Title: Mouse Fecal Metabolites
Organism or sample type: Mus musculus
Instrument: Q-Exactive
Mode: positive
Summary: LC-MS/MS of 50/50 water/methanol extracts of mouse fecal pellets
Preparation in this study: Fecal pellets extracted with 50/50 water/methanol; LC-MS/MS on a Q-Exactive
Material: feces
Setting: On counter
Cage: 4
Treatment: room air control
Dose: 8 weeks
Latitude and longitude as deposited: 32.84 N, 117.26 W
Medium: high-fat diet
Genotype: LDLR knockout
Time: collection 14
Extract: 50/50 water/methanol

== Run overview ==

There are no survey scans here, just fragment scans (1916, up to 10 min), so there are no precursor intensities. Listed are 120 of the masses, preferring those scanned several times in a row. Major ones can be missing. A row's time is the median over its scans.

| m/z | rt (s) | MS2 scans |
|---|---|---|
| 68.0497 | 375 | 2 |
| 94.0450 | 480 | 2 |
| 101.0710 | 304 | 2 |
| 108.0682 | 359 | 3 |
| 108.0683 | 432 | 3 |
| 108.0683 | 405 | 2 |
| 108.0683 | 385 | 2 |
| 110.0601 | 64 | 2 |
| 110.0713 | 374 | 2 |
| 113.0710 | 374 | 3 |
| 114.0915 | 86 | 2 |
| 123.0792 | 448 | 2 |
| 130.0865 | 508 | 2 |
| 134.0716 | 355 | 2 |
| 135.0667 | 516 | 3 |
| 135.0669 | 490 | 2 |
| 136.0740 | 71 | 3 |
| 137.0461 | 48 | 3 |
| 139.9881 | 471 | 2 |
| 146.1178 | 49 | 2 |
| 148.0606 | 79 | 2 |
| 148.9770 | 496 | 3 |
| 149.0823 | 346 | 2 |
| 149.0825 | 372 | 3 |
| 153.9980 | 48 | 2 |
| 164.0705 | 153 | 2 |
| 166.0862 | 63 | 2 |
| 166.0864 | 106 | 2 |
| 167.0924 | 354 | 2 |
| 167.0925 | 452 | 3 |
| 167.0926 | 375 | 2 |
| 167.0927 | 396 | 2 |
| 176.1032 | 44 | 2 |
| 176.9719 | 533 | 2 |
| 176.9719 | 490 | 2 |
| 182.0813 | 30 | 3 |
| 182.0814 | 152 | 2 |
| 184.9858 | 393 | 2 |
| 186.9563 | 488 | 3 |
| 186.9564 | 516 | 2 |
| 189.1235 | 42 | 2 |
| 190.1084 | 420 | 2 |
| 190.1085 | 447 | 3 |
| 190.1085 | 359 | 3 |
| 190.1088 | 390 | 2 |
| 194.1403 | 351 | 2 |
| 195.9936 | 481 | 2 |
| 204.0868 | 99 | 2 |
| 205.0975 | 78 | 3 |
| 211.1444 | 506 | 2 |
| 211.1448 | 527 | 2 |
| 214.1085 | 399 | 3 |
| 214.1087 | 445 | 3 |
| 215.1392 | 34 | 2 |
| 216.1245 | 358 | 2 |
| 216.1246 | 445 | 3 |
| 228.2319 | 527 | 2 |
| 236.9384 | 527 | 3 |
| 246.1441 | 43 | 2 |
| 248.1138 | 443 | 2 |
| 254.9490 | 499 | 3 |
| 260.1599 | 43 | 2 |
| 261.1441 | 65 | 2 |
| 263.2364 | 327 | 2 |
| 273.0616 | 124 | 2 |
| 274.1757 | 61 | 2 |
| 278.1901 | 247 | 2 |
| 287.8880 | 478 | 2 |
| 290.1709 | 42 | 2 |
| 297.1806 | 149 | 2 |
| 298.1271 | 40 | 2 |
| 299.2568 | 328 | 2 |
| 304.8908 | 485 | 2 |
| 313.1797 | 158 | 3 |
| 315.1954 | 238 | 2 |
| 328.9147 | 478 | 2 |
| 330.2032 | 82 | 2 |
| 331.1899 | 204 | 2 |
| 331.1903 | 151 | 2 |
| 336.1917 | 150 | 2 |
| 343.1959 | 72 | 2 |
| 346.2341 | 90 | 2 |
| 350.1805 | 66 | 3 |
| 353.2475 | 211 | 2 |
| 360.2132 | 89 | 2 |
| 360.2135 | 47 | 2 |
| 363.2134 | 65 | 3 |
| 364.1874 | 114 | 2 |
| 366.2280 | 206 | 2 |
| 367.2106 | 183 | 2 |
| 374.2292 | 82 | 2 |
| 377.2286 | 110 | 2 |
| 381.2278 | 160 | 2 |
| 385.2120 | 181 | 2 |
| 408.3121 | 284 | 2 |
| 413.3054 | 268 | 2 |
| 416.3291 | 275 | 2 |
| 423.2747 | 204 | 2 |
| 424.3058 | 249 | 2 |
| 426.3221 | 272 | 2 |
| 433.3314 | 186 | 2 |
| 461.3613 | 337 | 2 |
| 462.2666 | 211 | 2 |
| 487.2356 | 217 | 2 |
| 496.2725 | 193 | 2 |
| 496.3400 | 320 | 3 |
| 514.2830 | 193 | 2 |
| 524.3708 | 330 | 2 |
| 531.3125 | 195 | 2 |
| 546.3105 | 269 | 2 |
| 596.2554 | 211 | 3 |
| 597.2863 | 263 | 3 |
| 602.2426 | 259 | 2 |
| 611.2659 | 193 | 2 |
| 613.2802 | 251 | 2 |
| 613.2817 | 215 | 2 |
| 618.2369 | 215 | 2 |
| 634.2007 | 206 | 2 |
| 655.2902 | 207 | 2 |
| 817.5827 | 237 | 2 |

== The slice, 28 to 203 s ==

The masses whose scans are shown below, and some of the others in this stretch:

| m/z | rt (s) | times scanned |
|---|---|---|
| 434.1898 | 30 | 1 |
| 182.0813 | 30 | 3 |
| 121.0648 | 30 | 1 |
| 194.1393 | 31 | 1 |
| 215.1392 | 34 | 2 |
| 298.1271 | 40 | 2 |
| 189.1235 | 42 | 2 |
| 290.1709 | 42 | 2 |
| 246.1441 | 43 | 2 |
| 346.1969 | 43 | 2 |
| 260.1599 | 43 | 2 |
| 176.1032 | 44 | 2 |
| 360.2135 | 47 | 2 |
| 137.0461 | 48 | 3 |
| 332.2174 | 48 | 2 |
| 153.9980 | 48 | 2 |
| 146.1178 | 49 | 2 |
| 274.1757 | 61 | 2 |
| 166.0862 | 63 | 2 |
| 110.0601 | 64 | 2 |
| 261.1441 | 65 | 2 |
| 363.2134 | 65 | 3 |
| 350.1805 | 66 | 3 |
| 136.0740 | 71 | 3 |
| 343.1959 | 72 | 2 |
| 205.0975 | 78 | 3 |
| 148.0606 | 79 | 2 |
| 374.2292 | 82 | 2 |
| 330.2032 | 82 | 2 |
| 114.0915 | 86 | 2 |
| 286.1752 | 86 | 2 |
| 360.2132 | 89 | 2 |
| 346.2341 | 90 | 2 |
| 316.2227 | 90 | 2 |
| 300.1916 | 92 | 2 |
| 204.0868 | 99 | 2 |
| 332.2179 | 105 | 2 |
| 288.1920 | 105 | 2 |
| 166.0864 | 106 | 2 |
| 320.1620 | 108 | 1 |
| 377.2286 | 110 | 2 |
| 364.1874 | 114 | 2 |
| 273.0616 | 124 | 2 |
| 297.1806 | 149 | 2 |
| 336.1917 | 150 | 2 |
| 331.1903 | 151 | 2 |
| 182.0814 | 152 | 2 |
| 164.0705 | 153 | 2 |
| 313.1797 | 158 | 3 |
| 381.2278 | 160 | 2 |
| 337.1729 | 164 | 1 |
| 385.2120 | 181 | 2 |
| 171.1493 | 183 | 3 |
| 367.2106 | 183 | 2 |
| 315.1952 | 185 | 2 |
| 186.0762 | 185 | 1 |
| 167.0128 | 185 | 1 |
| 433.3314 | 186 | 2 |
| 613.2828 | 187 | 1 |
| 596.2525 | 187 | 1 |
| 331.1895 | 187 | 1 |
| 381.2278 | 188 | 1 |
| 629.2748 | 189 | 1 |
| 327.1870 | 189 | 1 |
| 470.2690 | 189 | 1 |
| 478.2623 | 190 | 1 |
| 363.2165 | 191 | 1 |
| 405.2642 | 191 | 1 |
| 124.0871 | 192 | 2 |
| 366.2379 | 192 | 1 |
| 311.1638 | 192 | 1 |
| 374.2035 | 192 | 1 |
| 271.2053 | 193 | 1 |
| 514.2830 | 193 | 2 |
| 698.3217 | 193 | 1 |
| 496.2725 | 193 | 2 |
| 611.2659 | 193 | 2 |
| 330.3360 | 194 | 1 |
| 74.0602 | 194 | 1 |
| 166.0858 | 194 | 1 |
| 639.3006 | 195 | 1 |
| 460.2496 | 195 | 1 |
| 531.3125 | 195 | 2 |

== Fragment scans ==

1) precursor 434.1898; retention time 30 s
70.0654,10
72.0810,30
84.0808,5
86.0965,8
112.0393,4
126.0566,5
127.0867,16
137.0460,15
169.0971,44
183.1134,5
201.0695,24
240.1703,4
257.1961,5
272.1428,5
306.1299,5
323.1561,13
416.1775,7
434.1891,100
Likely formula C17H31N5O4S2 ([M+H]+, ion C17H32N5O4S2+).
Fragment ions: 70.0654: C4H8N+; 72.0810: C4H10N+; 84.0808: C5H10N+; 86.0965: C5H12N+; 112.0393: C5H6NO2+; 127.0867: C6H11N2O+; 169.0971: C8H13N2O2+; 183.1134: C9H15N2O2+; 240.1703: C12H22N3O2+; 257.1961: C12H25N4O2+; 272.1428: C12H22N3O2S+; 306.1299: C12H24N3O2S2+; 323.1561: C12H27N4O2S2+; 416.1775: C17H30N5O3S2+ loss of H2O; 434.1891: precursor

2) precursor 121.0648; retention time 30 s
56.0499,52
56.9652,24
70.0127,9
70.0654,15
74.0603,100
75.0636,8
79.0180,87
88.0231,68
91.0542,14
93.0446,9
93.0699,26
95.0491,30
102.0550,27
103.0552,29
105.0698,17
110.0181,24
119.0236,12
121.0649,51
Neutral losses: H2O to 103.0552, CO to 93.0699, CH2O to 91.0542, C3H6 to 79.0180. By mass alone: 105.0698 C8H9+, 93.0699 C7H9+, 93.0446 C5H5N2+, 91.0542 C7H7+, 79.0180 C5H3O+. Formula: undetermined. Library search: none.

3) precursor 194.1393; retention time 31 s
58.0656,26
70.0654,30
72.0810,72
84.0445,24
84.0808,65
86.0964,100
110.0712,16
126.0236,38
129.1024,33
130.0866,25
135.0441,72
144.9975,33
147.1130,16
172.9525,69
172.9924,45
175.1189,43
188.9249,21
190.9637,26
Ion formula probably C9H16N5+. This spectrum alone may not be enough to confirm it.

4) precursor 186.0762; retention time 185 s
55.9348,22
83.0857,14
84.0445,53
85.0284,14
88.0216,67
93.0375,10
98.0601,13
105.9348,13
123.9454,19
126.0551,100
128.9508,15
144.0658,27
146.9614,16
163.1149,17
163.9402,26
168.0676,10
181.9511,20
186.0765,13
Composition C8H12NO4+; not identified further.

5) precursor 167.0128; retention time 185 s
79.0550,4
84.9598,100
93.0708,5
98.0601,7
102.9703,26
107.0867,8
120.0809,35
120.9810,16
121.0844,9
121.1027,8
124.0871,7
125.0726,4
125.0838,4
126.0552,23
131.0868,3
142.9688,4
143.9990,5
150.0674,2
Probably not a sample metabolite as such: calcium adduct ion, CaC5H7N2O2+. A better scan would help confirm this.

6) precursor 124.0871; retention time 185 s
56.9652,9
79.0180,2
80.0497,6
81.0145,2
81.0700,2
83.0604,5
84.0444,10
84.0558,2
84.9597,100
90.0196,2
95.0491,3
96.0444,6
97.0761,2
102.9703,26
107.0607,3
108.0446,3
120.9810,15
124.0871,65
Ion formula probably C6H10N3+. A better scan would help confirm this. Much of the strong signal is not assigned to this ion.

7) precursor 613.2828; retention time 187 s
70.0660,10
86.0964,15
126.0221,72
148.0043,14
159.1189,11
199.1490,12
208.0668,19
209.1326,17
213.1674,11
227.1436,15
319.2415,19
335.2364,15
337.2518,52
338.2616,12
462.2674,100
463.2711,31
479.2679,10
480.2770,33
Ion formula probably C26H49N2O10S2+.
Fragment ions: 70.0660: C4H8N+; 86.0964: C5H12N+; 126.0221: C2H8NO3S+; 199.1490: C15H19+; 208.0668: C10H12N2OS+•; 213.1674: C13H25S+; 227.1436: C16H19O+; 338.2616: C24H34O+•; 462.2674: C22H40NO9+; 479.2679: C23H43O8S+
Ranked candidates for C26H45NO10S2 [M+NH4]+: 12% 3-Sulfocholyltaurine, CC(CCC(=O)NCCS(=O)(=O)O)C1CCC2C3C(O)CC4CC(OS(=O)(=O)O)CCC4(C)C3CC(O)C12C; 88% other

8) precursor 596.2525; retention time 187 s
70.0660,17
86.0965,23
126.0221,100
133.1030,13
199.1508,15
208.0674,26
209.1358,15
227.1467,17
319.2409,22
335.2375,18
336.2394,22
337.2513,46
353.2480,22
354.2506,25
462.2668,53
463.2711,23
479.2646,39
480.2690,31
Ion formula probably C26H46NO10S2+.
Fragment ions: 70.0660: C4H8N+; 86.0965: C5H12N+; 126.0221: C2H8NO3S+; 199.1508: C12H23S+; 209.1358: C13H21S+; 227.1467: C13H23OS+; 319.2409: C24H31+; 335.2375: C24H31O+; 337.2513: C24H33O+; 353.2480: C24H33O2+; 354.2506: C16H36NO7+; 479.2646: C26H39O8+
Ranked candidates for C26H45NO10S2 [M+H]+: 47% 3-Sulfocholyltaurine, CC(CCC(=O)NCCS(=O)(=O)O)C1CCC2C3C(O)CC4CC(OS(=O)(=O)O)CCC4(C)C3CC(O)C12C; 53% other

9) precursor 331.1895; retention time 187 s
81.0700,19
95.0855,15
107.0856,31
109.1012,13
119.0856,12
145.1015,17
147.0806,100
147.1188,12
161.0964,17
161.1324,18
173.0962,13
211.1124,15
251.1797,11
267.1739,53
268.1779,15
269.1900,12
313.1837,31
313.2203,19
Likely formula C20H26O4 ([M+H]+, ion C20H27O4+).
Fragment ions: 81.0700: C6H9+; 95.0855: C7H11+; 107.0856: C8H11+; 109.1012: C8H13+; 119.0856: C9H11+; 145.1015: C11H13+; 147.0806: C10H11O+; 161.0964: C11H13O+; 161.1324: C12H17+; 173.0962: C12H13O+; 211.1124: C15H15O+; 251.1797: C19H23+ loss of CH4O4; 267.1739: C19H23O+ loss of CH2O2 + H2O; 269.1900: C19H25O+ loss of CH2O3
Ranked candidates for C20H26O4 [M+H]+: 14% 15-Hydroxy-7-oxodehydroabietic acid, CC(C)(O)c1ccc2c(c1)C(=O)CC1C(C)(C(=O)O)CCCC21C; 86% other

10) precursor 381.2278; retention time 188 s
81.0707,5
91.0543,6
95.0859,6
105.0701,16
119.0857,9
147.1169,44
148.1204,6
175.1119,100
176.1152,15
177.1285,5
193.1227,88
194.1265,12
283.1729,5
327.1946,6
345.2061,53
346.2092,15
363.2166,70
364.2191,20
Likely formula C21H32O6 ([M+H]+, ion C21H33O6+).
Fragment ions: 81.0707: C6H9+; 91.0543: C7H7+; 95.0859: C7H11+; 105.0701: C8H9+; 119.0857: C9H11+; 147.1169: C11H15+; 175.1119: C12H15O+; 177.1285: C12H17O+; 193.1227: C12H17O2+; 327.1946: C21H27O3+ loss of 3 H2O; 345.2061: C21H29O4+ loss of 2 H2O; 363.2166: C21H31O5+ loss of H2O

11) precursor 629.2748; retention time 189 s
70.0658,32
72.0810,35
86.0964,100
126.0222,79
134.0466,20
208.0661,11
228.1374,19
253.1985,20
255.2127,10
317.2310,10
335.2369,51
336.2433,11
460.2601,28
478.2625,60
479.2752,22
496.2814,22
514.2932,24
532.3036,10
By mass alone: 86.0964 C5H12N+, 72.0810 C4H10N+, 70.0658 C4H8N+. Commonly read as 86.0964 (leucine or isoleucine immonium), 70.0658 (proline immonium), though other structures fit. Formula: undetermined. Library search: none.

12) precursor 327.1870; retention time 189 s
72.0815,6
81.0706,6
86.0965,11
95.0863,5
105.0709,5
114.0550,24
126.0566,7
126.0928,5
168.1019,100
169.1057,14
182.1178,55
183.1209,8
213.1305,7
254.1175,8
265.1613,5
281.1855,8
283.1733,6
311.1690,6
By mass alone: 114.0550 C5H8NO2+, 95.0863 C7H11+, 86.0965 C5H12N+, 81.0706 C6H9+, 72.0815 C4H10N+. Formula: undetermined. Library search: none.

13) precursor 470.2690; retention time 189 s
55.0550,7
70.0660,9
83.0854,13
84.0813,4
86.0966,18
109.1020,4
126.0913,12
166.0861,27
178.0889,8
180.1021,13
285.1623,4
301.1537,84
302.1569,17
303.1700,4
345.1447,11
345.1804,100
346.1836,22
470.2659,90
By mass alone: 86.0966 C5H12N+, 83.0854 C6H11+, 70.0660 C4H8N+, 55.0550 C4H7+. Commonly read as 86.0966 (leucine or isoleucine immonium), though other structures fit. Formula: undetermined. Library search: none.

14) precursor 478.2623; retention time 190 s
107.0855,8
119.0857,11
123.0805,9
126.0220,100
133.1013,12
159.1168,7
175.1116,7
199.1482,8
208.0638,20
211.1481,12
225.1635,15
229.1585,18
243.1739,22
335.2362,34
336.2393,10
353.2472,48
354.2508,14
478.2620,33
Likely formula C26H43NO7S ([M+H-2H2O]+, ion C26H40NO5S+).
Fragment ions: 107.0855: C8H11+; 119.0857: C9H11+; 123.0805: C8H11O+; 126.0220: C2H8NO3S+; 133.1013: C10H13+; 159.1168: C12H15+; 175.1116: C12H15O+; 199.1482: C15H19+; 208.0638: C7H14NO4S+; 211.1481: C16H19+; 225.1635: C17H21+; 229.1585: C16H21O+; 243.1739: C17H23O+; 335.2362: C24H31O+; 353.2472: C24H33O2+; 478.2620: precursor
Ranked candidates: 7% CC(CCC(=O)NCCS(=O)(=O)O)C1CCC2C3C=CC4CC(=O)CCC4(C)C3CC(O)C12C as [M+H-H2O]+ (in silico); 4% CC(CCC(=O)NCCS(=O)(=O)O)C1CCC2=C3CCC4CC(=O)CCC4(C)C3C=CC21C as [M+H]+ (in silico); 89% other

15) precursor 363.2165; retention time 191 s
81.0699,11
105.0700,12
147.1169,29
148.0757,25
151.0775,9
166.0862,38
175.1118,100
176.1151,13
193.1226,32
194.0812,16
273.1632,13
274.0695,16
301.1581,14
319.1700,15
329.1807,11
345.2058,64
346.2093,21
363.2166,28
Elutes with scan 10, and the two masses fit one molecule, C21H32O6, as [M+H]+ there and [M+H-H2O]+ here. So this ion is probably C21H31O5+.
Fragment ions: 81.0699: C6H9+; 105.0700: C8H9+; 147.1169: C11H15+; 175.1118: C12H15O+; 193.1226: C12H17O2+; 273.1632: C21H21+; 345.2058: C21H29O4+ loss of H2O; 363.2166: precursor

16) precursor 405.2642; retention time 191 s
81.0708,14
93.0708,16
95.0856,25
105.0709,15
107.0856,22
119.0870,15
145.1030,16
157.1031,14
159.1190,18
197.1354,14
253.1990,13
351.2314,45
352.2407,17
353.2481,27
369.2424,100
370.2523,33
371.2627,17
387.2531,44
Neutral losses: H2O to 387.2531, 2 H2O to 369.2424, 3 H2O to 351.2314. By mass alone: 107.0856 C8H11+, 105.0709 C8H9+, 95.0856 C7H11+, 93.0708 C7H9+, 81.0708 C6H9+. Formula: undetermined. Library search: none.

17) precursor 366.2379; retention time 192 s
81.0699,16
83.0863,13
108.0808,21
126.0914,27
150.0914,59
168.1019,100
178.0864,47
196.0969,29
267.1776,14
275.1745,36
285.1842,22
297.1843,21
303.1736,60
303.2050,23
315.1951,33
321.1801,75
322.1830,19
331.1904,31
Neutral losses: C2H7N to 321.1801, C3H9NO2 to 275.1745. By mass alone: 108.0808 C7H10N+, 83.0863 C6H11+, 81.0699 C6H9+. Formula: undetermined. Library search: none.

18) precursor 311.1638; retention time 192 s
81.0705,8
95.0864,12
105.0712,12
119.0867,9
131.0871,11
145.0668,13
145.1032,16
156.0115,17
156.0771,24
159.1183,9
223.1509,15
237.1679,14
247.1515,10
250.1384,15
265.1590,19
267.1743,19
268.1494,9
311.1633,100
Neutral losses: CO2 to 267.1743, CH2O2 to 265.1590. By mass alone: 95.0864 C7H11+, 81.0705 C6H9+. Formula: undetermined. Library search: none.

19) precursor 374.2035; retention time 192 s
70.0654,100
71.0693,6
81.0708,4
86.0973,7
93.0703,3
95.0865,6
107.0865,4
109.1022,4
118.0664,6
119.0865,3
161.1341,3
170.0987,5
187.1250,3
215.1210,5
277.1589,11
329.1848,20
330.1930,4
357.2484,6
Ion formula probably C15H28N5O6+. This spectrum alone may not be enough to confirm it.
Fragment ions: 70.0654: C4H8N+; 81.0708: C6H9+; 86.0973: C5H12N+; 95.0865: C7H11+; 107.0865: C8H11+

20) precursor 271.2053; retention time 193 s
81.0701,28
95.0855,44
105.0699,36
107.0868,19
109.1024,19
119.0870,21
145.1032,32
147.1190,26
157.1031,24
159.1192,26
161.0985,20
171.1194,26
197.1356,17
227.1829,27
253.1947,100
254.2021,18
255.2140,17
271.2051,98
Composition C19H27O+; not identified further. A better scan would help confirm this.

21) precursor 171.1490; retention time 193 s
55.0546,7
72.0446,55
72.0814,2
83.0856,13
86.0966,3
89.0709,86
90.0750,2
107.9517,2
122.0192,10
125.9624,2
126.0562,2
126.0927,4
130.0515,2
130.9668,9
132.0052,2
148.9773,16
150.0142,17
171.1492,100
Tentatively 3-Cyclohexyl-1,1-dimethylurea, CN(C)C(=O)NC1CCCCC1 (C9H18N2O, [M+H]+).
Fragment ions: 55.0546: C4H7+; 72.0446: C3H6NO+ loss of C6H13N; 83.0856: C6H11+ loss of C3H8N2O; 89.0709: C3H9N2O+ loss of C6H10; 171.1492: precursor
Ranked candidates for C9H18N2O [M+H]+: 62% 3-Cyclohexyl-1,1-dimethylurea, CN(C)C(=O)NC1CCCCC1; 38% other

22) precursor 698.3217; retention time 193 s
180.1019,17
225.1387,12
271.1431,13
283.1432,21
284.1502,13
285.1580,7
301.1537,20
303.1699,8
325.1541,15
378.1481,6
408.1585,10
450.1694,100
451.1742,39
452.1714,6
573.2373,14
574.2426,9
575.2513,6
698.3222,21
Likely formula C35H47N5O8S ([M+H]+, ion C35H48N5O8S+). Class: Tetrapyrroles and derivatives.
Fragment ions: 180.1019: C10H14NO2+; 285.1580: C9H25N4O4S+; 303.1699: C17H23N2O3+; 408.1585: C19H26N3O5S+; 450.1694: C21H28N3O6S+; 573.2373: C28H37N4O7S+; 574.2426: C33H36NO8+; 698.3222: precursor

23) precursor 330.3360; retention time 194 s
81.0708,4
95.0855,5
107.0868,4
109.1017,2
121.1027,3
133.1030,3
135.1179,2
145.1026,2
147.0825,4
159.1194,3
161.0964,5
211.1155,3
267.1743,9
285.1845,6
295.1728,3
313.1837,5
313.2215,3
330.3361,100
By mass alone: 109.1017 C8H13+, 95.0855 C7H11+, 81.0708 C6H9+. Formula: undetermined. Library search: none.

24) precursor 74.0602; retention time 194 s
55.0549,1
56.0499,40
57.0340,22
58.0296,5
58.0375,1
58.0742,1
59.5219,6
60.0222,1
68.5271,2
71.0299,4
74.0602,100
Likely formula C3H7NO ([M+H]+, ion C3H8NO+).
Fragment ions: 56.0499: C3H6N+ loss of H2O; 57.0340: C3H5O+ loss of NH3; 58.0296: C2H4NO+ loss of CH4; 74.0602: precursor
Ranked candidates for C3H7NO [M+H]+: 26% Aminoacetone, CC(=O)CN; 4% Propanamide, CCC(N)=O; 3% 3-Aminopropanal, NCCC=O; 67% other

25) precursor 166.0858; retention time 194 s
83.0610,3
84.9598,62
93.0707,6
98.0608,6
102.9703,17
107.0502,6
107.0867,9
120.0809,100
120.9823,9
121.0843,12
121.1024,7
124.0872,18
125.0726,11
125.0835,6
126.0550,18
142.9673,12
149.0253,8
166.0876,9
Likely Phenylalanine, NC(Cc1ccccc1)C(=O)O or a close isomer (C9H11NO2, [M+H]+).

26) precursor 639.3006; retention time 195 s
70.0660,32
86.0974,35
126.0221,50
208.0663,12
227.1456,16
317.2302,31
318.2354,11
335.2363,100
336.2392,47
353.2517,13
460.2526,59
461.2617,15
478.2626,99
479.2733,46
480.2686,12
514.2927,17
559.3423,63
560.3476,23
Neutral losses: SO3 to 559.3423. By mass alone: 86.0974 C5H12N+, 70.0660 C4H8N+. Commonly read as 86.0974 (leucine or isoleucine immonium), 70.0660 (proline immonium), though other structures fit. Formula: undetermined. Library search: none.

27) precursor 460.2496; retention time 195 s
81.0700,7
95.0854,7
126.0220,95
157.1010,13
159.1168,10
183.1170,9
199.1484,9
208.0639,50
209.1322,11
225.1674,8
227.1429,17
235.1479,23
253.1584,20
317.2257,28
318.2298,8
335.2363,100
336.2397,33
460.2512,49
Ion formula probably C26H38NO4S+.
Fragment ions: 81.0700: C6H9+; 95.0854: C7H11+; 126.0220: C2H8NO3S+; 157.1010: C12H13+; 159.1168: C12H15+; 183.1170: C14H15+; 199.1484: C15H19+; 208.0639: C7H14NO4S+; 209.1322: C16H17+; 225.1674: C14H25S+; 227.1429: C16H19O+; 235.1479: C18H19+; 253.1584: C18H21O+; 317.2257: C24H29+; 335.2363: C24H31O+; 460.2512: precursor

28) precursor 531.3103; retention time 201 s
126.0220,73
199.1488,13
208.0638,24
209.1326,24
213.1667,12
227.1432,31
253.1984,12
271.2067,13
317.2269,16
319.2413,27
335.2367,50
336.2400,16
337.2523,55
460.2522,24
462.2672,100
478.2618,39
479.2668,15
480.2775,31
Likely formula C26H43NO7S ([M+NH4]+, ion C26H47N2O7S+). Class: Steroids and steroid derivatives. A better scan would help confirm this.
Fragment ions: 126.0220: C2H8NO3S+; 199.1488: C15H19+; 208.0638: C7H14NO4S+; 213.1667: C13H25S+; 227.1432: C16H19O+; 253.1984: C16H29S+; 271.2067: C19H27O+; 460.2522: C26H38NO4S+; 478.2618: C26H40NO5S+ loss of 2 H2O + NH3
Ranked candidates for C26H43NO7S [M+NH4]+: 11% CC(CCC(=O)NCCS(=O)(=O)O)C1CCC2C3C(=O)C(O)C4CC(O)CCC4(C)C3CCC12C (in silico); 11% 7-oxo-taurodeoxycholate, CC(CCC(=O)NCCS(=O)(=O)O)C1CCC2C3C(=O)CC4CC(O)CCC4(C)C3CC(O)C12C; 78% other

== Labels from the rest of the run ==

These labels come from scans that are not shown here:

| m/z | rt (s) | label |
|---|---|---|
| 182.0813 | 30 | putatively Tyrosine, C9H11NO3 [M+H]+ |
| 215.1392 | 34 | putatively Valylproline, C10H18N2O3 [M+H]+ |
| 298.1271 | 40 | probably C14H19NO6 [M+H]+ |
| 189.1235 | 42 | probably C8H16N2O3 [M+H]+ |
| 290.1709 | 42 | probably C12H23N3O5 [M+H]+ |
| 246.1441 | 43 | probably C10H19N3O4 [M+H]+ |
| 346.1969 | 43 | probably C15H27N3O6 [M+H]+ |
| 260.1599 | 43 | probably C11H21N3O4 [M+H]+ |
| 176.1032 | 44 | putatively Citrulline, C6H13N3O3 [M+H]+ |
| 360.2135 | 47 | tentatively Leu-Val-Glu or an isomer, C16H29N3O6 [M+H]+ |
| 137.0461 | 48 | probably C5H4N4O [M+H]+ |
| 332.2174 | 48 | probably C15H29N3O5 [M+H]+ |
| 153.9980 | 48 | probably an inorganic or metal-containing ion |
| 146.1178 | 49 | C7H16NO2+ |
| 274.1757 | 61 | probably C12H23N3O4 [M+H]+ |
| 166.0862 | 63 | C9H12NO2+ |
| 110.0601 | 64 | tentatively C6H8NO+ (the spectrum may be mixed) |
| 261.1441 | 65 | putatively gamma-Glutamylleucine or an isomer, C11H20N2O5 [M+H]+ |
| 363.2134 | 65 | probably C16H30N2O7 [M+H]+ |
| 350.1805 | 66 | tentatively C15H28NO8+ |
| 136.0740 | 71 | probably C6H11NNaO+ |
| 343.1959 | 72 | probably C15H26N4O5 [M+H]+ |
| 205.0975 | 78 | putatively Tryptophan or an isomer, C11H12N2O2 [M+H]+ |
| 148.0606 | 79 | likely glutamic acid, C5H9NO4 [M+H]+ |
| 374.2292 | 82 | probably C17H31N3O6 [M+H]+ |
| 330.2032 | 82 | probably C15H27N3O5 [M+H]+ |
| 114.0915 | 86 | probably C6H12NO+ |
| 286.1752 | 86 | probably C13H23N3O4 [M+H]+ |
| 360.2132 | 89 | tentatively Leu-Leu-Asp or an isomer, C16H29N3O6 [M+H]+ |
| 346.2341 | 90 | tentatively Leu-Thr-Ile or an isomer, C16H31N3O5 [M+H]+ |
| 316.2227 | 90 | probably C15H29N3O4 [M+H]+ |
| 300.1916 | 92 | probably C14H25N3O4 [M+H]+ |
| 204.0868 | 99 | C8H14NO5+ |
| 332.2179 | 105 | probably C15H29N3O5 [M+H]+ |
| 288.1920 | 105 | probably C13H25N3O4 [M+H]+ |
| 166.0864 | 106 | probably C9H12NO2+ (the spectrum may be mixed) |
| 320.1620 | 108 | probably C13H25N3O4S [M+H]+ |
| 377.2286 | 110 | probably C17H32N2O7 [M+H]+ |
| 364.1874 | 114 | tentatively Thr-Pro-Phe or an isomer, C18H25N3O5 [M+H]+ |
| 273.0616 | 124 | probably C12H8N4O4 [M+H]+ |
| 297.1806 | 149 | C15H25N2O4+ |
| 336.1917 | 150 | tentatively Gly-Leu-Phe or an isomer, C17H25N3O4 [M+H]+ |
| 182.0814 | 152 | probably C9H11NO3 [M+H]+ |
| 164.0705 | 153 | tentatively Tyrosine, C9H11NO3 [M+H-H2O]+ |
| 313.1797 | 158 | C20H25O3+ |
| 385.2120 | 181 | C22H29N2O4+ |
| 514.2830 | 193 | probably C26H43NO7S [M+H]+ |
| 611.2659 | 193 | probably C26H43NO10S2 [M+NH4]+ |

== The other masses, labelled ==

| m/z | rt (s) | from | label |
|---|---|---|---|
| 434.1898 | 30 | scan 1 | probably C17H31N5O4S2 [M+H]+ |
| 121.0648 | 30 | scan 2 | unknown |
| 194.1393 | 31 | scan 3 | tentatively C9H16N5+ |
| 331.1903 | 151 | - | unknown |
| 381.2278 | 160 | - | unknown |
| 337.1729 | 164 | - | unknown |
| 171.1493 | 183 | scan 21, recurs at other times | tentatively 3-Cyclohexyl-1,1-dimethylurea, C9H18N2O [M+H]+ (perhaps background, or a peak's tail) |
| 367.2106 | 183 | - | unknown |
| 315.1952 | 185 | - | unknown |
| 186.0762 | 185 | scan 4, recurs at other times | probably C8H12NO4+ (perhaps background, or a peak's tail) |
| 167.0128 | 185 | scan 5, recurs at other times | probably a calcium adduct ion (perhaps background, or a peak's tail) |
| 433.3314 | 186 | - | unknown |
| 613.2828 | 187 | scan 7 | tentatively C26H49N2O10S2+ |
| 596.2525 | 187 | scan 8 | tentatively C26H46NO10S2+ |
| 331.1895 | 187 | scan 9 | probably C20H26O4 [M+H]+ |
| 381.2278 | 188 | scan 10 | probably C21H32O6 [M+H]+ |
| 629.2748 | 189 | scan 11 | unknown |
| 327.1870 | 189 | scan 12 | unknown |
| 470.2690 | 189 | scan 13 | unknown |
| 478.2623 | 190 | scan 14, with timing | probably [M+H-2H2O]+ of the molecule that gives 514.2830 (C26H43NO7S) |
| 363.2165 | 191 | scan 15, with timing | probably [M+H-H2O]+ of the molecule that gives 381.2278 (C21H32O6) |
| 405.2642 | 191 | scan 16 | unknown |
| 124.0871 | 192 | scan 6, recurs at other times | tentatively C6H10N3+ (the spectrum may be mixed) (perhaps background, or a peak's tail) |
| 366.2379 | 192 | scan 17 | unknown |
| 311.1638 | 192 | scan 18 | unknown |
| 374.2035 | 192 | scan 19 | tentatively C15H28N5O6+ |
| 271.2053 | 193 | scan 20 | probably C19H27O+ |
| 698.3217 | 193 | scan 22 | probably C35H47N5O8S [M+H]+ |
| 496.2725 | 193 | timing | probably [M+H-H2O]+ of the molecule that gives 514.2830 (C26H43NO7S) |
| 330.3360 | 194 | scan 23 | unknown |
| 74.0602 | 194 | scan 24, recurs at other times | probably C3H7NO [M+H]+ (perhaps background, or a peak's tail) |
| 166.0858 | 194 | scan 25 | likely Phenylalanine or an isomer, C9H11NO2 [M+H]+ |
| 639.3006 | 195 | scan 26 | unknown |
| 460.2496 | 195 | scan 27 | tentatively C26H38NO4S+ |
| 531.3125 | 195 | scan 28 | probably C26H43NO7S [M+NH4]+ |

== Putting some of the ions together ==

- At 188 s, 2 masses probably come from one molecule, C21H32O6: 381.2278 [M+H]+ and 363.2165 [M+H-H2O]+.
- At 193 s, 3 masses probably come from one molecule, C26H43NO7S: 514.2830 [M+H]+, 496.2725 [M+H-H2O]+ and 478.2623 [M+H-2H2O]+.